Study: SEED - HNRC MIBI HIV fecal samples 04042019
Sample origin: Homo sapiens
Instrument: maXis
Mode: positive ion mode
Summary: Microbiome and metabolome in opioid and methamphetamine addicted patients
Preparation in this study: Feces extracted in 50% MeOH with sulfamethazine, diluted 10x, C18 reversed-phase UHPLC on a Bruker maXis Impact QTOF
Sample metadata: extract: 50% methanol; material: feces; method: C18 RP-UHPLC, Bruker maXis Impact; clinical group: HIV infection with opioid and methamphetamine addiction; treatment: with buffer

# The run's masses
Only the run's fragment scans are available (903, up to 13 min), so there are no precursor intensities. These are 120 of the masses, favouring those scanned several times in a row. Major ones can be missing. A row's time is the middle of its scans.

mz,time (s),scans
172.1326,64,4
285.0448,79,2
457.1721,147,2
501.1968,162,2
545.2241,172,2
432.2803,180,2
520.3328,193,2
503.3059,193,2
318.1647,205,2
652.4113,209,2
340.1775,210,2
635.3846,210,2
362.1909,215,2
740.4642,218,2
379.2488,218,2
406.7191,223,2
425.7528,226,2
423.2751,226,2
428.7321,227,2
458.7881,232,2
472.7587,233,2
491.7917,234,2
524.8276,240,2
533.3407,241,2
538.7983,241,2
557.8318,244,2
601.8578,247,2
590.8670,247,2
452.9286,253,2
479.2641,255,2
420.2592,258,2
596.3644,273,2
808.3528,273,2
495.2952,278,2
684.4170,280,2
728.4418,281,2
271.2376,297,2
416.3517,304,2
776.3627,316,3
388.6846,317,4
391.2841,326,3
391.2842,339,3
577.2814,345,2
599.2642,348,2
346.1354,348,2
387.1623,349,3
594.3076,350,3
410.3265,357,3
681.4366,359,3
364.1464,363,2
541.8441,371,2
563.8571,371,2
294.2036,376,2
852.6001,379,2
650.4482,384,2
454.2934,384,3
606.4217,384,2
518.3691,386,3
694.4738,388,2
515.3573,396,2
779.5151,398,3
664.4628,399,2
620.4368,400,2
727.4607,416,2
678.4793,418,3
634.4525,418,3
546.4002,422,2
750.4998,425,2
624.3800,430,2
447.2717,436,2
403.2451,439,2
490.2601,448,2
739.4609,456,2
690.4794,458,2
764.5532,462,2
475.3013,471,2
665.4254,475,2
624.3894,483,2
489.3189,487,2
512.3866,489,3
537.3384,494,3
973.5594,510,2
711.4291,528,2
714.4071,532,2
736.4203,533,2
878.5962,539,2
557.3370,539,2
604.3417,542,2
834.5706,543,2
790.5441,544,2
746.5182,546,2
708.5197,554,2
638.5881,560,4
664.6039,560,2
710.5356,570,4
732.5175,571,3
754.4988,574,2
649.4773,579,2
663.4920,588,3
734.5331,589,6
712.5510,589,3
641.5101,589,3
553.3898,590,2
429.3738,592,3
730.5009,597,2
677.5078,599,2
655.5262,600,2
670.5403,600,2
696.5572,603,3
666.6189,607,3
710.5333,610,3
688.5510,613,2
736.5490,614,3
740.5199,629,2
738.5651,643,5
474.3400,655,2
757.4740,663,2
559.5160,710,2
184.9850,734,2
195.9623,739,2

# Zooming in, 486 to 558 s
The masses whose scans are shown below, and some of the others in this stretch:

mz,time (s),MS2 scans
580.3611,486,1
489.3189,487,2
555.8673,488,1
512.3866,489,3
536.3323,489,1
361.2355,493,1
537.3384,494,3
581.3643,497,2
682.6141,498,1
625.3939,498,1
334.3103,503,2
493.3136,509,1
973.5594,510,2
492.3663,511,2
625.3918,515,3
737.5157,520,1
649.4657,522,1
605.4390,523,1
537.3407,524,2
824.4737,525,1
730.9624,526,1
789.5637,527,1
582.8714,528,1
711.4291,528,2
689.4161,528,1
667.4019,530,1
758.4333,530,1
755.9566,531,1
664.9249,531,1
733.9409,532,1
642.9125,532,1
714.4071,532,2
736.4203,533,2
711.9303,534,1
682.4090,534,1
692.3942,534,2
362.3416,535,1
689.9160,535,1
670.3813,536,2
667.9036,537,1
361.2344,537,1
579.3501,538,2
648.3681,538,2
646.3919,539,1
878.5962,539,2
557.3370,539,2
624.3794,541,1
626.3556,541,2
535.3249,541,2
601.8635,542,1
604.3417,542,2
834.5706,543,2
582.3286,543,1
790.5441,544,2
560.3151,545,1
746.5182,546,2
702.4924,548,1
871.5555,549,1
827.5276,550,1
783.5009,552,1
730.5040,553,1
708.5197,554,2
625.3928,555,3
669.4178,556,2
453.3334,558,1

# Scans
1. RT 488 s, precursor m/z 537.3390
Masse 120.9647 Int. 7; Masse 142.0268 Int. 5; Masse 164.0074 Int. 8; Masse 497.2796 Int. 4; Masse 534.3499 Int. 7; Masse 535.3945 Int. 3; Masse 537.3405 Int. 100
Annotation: Likely siloxane background ion. This scan alone may not settle the call.

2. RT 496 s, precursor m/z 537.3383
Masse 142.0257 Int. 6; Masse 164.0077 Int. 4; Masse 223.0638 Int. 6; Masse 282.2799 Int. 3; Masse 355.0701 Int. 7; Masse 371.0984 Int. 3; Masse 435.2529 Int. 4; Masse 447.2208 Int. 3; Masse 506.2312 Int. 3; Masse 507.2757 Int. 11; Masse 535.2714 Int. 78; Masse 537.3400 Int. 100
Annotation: Ion formula probably C28H50NaO8+. Another ion of the same compound would help confirm this.

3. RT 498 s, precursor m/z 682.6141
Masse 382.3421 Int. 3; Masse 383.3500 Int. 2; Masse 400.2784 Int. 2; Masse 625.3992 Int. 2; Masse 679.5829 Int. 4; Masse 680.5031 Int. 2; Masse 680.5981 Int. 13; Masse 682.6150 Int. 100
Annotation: Ranked ion formulas (unconfirmed): C45H80NO3+, score 0.39.

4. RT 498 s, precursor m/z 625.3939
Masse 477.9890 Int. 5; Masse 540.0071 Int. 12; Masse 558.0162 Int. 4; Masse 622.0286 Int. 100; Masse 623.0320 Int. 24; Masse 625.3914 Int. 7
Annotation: Ion formula probably C32H58NaO10+. Another ion of the same compound would help confirm this. Some main peaks are unassigned, so the spectrum may be mixed.

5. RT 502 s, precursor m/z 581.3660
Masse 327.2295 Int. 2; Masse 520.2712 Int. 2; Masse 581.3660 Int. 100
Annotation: Likely formula C30H54O9 ([M+Na]+, ion C30H54NaO9+). Another ion of the same compound would help confirm this.
Annotated peaks: m/z 327.2295 C20H32NaO2+; m/z 581.3660 precursor

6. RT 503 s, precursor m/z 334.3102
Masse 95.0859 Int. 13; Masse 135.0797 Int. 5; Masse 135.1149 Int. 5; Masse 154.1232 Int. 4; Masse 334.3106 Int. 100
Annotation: Composition C22H40NO+; not identified further.
Annotated peaks: m/z 95.0859 C7H11+; m/z 135.0797 C9H11O+ (C13H29N lost); m/z 334.3106 precursor

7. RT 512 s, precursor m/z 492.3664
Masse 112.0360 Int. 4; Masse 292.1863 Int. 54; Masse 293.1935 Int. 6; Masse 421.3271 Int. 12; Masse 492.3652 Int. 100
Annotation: Likely formula C27H51NO5 ([M+Na]+, ion C27H51NNaO5+). Class: Carboxylic acids and derivatives. This scan alone may not settle the call.
Annotated peaks: m/z 112.0360 C3H7NNaO2+; m/z 292.1863 C15H27NNaO3+; m/z 421.3271 C24H46NaO4+ (C3H5NO lost); m/z 492.3652 precursor

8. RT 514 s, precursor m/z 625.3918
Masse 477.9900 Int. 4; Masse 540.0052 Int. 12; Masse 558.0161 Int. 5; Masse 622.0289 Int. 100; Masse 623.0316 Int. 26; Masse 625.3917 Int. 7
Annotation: Ion formula probably C34H57O10+. This spectrum alone may not be enough to confirm it. Some main peaks are unassigned, so the spectrum may be mixed.

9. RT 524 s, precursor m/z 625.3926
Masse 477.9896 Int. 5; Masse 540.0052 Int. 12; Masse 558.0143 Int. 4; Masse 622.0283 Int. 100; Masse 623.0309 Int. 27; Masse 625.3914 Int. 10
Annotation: Ion formula probably C32H58NaO10+. Another ion of the same compound would help confirm this. Some main peaks are unassigned, so the spectrum may be mixed.

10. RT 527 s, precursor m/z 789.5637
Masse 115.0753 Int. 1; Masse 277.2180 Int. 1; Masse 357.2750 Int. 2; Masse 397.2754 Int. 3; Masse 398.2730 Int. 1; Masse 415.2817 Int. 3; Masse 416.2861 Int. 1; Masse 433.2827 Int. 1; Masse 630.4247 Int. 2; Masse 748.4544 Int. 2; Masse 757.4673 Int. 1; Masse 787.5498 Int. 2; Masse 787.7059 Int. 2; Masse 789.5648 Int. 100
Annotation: Ion formula probably C48H78NaO7+. This scan alone may not settle the call.

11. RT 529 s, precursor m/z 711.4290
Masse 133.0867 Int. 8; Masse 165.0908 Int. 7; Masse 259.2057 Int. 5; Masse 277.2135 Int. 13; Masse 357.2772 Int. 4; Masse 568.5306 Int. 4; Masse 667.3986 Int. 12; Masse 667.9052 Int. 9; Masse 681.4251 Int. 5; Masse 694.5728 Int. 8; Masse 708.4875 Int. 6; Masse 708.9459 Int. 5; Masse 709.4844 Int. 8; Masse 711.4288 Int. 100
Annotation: Ion formula probably C36H64NaO12+. Another ion of the same compound would help confirm this.

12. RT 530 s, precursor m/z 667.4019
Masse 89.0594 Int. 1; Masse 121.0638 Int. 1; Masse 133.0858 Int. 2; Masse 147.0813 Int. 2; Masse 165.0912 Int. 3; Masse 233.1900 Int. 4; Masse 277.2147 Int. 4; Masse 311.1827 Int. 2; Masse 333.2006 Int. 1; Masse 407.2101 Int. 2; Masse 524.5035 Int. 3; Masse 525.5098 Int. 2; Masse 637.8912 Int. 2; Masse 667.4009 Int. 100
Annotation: By mass alone: 165.0912 C10H13O2+, 133.0858 C6H13O3+, 89.0594 C4H9O2+.

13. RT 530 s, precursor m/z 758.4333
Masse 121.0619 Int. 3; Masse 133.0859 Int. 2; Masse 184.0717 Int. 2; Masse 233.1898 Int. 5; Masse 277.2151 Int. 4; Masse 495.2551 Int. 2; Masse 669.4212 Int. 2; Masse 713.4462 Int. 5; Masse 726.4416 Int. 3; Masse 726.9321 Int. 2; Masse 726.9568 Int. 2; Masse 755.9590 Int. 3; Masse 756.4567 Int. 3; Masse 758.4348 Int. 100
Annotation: By mass alone: 133.0859 C6H13O3+.

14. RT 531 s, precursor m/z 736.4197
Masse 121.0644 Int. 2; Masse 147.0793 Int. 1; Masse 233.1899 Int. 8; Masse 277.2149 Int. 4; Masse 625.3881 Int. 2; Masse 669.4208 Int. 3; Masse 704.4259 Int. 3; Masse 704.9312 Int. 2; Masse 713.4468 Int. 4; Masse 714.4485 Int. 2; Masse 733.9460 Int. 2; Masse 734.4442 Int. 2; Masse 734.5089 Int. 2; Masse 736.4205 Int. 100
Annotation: By mass alone: 121.0644 C8H9O+.

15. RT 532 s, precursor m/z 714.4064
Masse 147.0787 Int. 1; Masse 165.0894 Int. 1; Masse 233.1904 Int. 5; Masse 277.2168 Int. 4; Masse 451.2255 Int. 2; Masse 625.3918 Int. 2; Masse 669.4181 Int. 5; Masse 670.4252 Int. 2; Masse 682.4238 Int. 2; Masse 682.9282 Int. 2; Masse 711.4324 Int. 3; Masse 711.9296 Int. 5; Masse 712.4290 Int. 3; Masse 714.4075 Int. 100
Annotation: No annotation.

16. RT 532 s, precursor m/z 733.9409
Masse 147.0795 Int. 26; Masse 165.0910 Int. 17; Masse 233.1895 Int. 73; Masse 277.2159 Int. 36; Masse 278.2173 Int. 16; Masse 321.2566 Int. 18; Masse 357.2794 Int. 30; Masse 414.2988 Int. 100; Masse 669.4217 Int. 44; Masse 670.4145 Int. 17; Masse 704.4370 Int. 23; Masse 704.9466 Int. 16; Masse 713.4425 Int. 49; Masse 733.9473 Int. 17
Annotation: By mass alone: 165.0910 C10H13O2+.

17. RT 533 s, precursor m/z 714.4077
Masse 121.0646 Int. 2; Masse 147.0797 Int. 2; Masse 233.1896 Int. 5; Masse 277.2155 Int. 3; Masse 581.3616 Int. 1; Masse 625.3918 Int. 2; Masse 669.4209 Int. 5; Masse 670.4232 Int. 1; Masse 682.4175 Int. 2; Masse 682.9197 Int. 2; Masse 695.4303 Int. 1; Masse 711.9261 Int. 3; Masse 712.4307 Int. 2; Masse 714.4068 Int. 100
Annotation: By mass alone: 121.0646 C8H9O+.

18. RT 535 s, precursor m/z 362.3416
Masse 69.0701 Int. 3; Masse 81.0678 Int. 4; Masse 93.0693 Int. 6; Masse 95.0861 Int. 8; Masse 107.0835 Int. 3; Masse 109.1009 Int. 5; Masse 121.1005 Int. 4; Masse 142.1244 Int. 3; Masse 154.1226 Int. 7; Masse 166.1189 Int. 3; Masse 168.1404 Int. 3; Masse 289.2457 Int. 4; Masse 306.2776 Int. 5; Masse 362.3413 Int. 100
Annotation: Ion formula probably C24H44NO+. This scan alone may not settle the call.
Annotated peaks: m/z 69.0701 C5H9+; m/z 93.0693 C7H9+; m/z 95.0861 C7H11+; m/z 109.1009 C8H13+; m/z 121.1005 C9H13+; m/z 154.1226 C9H16NO+; m/z 306.2776 C20H36NO+ (C4H8 lost); m/z 362.3413 precursor

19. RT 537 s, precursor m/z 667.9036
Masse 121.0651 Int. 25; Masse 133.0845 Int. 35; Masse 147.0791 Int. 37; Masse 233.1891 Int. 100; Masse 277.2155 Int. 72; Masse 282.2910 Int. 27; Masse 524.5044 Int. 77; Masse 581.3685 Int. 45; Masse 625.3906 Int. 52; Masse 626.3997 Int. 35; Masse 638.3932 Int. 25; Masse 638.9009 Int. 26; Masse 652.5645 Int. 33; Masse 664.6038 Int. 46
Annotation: By mass alone: 121.0651 C8H9O+.

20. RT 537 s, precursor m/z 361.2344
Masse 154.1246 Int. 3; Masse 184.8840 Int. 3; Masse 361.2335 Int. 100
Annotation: Ion formula probably C20H34NaO4+. This scan alone may not settle the call.

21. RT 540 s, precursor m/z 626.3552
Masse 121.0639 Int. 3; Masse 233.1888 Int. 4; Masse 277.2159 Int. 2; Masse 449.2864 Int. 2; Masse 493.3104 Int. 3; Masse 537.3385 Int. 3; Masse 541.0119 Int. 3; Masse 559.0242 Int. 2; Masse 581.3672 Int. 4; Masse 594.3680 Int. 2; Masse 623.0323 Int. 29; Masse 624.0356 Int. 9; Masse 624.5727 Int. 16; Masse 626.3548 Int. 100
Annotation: Ion formula probably C32H52NO11+. This scan alone may not settle the call.

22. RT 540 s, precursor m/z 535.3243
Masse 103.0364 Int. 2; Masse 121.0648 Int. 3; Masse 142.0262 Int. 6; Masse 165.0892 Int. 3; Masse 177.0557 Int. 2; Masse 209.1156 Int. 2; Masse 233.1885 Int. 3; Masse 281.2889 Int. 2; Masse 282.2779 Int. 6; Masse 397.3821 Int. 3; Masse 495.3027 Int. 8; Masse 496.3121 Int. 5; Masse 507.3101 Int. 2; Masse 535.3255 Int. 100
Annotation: By mass alone: 121.0648 C8H9O+.

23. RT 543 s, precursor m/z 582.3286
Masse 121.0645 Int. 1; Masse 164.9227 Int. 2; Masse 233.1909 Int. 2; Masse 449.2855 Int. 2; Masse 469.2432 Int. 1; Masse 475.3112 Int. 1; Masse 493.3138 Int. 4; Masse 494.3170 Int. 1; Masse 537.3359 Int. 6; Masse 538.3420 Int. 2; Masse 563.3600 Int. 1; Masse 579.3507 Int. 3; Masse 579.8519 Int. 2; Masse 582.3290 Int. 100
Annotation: By mass alone: 121.0645 C8H9O+.

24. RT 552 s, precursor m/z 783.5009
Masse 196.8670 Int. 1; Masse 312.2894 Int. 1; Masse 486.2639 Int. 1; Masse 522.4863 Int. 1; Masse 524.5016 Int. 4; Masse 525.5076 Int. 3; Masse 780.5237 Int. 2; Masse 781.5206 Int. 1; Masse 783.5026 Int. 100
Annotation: Ion formula probably C44H72NaO10+. This scan alone may not settle the call.

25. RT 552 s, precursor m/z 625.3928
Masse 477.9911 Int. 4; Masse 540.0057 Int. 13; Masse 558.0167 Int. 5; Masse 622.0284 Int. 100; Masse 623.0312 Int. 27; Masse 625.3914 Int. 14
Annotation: Ion formula probably C32H58NaO10+. Another ion of the same compound would help confirm this. Some main peaks are unassigned, so the spectrum may be mixed.

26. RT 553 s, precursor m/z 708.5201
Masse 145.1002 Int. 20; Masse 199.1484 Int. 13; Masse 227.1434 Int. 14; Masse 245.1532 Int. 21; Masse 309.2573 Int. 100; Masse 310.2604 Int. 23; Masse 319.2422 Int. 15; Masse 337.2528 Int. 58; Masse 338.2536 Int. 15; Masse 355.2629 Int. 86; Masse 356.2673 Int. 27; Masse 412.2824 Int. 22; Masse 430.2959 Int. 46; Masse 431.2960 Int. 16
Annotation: By mass alone: 145.1002 C11H13+.

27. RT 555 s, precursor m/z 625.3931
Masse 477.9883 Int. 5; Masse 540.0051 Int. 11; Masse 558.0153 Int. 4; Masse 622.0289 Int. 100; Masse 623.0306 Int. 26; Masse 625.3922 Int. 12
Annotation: Ion formula probably C32H58NaO10+. Another ion of the same compound would help confirm this. Some main peaks are unassigned, so the spectrum may be mixed.

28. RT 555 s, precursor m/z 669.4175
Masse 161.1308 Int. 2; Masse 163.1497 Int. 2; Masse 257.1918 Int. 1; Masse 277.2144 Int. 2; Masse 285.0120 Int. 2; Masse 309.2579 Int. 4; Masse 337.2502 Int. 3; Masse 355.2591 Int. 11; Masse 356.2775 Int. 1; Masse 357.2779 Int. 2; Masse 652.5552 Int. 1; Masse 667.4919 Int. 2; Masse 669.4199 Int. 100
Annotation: Ion formula probably C34H62NaO11+. Another ion of the same compound would help confirm this.
Annotated peaks: m/z 277.2144 C18H29O2+; m/z 309.2579 C23H33+; m/z 355.2591 C22H36NaO2+; m/z 357.2779 C24H37O2+; m/z 669.4199 precursor

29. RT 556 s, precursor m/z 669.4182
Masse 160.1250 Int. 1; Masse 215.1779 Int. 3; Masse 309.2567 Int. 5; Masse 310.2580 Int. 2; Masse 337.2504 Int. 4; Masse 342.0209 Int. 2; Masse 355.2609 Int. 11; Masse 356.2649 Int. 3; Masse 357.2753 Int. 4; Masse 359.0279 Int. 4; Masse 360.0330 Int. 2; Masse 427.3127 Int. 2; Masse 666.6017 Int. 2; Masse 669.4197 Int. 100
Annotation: Likely formula C34H62O11 ([M+Na]+, ion C34H62NaO11+). Another ion of the same compound would help confirm this.
Annotated peaks: m/z 160.1250 C12H16+•; m/z 215.1779 C16H23+; m/z 309.2567 C23H33+; m/z 357.2753 C22H38NaO2+; m/z 669.4197 precursor

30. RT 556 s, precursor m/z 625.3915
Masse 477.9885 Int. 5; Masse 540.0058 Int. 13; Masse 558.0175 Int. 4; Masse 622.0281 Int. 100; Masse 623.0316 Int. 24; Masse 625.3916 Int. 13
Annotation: Ion formula probably C32H58NaO10+. Another ion of the same compound would help confirm this. Some main peaks are unassigned, so the spectrum may be mixed.

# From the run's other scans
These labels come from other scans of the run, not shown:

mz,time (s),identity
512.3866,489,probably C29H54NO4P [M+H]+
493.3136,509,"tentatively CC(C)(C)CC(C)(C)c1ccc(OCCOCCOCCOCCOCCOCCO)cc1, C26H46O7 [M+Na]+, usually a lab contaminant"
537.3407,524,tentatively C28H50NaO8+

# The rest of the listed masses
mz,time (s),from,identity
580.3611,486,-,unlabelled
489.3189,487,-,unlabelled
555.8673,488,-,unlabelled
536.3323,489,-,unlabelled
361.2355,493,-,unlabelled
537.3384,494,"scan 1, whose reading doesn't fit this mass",unlabelled
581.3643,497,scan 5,probably C30H54O9 [M+Na]+
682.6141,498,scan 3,unlabelled
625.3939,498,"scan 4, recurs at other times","tentatively C32H58NaO10+ (the spectrum may be mixed) (perhaps background, or a peak's tail)"
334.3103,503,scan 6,C22H40NO+
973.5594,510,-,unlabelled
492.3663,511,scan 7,probably C27H51NO5 [M+Na]+
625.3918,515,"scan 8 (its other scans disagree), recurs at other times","tentatively C34H57O10+ (the spectrum may be mixed) (perhaps background, or a peak's tail)"
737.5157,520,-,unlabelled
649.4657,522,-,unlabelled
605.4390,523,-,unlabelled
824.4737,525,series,"likely an ethoxylated polymer, one of a series 44.026 Da apart in neutral mass"
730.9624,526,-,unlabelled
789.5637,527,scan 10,tentatively C48H78NaO7+
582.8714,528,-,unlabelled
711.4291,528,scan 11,tentatively C36H64NaO12+
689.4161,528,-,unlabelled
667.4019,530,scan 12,unlabelled
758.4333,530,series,"likely an ethoxylated polymer, one of a series 44.026 Da apart in neutral mass"
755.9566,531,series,"likely an ethoxylated polymer, one of a series 44.026 Da apart in neutral mass"
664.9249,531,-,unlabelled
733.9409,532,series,"likely an ethoxylated polymer, one of a series 44.026 Da apart in neutral mass"
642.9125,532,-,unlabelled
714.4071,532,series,"likely an ethoxylated polymer, one of a series 44.026 Da apart in neutral mass"
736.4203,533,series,"likely an ethoxylated polymer, one of a series 44.026 Da apart in neutral mass"
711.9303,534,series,"likely an ethoxylated polymer, one of a series 44.026 Da apart in neutral mass"
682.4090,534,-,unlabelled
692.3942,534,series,"likely an ethoxylated polymer, one of a series 44.026 Da apart in neutral mass"
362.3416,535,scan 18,tentatively C24H44NO+
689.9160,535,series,"likely an ethoxylated polymer, one of a series 44.026 Da apart in neutral mass"
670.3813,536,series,"likely an ethoxylated polymer, one of a series 44.026 Da apart in neutral mass"
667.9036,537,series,"likely an ethoxylated polymer, one of a series 44.026 Da apart in neutral mass"
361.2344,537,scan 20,tentatively C20H34NaO4+
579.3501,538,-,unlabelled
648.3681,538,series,"likely an ethoxylated polymer, one of a series 44.026 Da apart in neutral mass"
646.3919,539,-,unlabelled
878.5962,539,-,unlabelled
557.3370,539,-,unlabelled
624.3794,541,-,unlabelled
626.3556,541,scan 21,"tentatively C32H52NO11+, in a PEG-type series, so probably a contaminant"
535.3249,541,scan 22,unlabelled
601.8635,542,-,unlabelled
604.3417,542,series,"likely an ethoxylated polymer, one of a series 44.026 Da apart in neutral mass"
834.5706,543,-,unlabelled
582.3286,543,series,"likely an ethoxylated polymer, one of a series 44.026 Da apart in neutral mass"
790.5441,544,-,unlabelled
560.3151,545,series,"likely an ethoxylated polymer, one of a series 44.026 Da apart in neutral mass"
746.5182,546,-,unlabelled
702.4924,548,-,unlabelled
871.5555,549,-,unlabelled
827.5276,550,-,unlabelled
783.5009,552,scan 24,tentatively C44H72NaO10+
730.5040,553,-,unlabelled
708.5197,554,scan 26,unlabelled
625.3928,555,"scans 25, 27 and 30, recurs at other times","tentatively C32H58NaO10+ (the spectrum may be mixed) (perhaps background, or a peak's tail)"
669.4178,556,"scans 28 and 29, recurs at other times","probably C34H62O11 [M+Na]+ (perhaps background, or a peak's tail)"
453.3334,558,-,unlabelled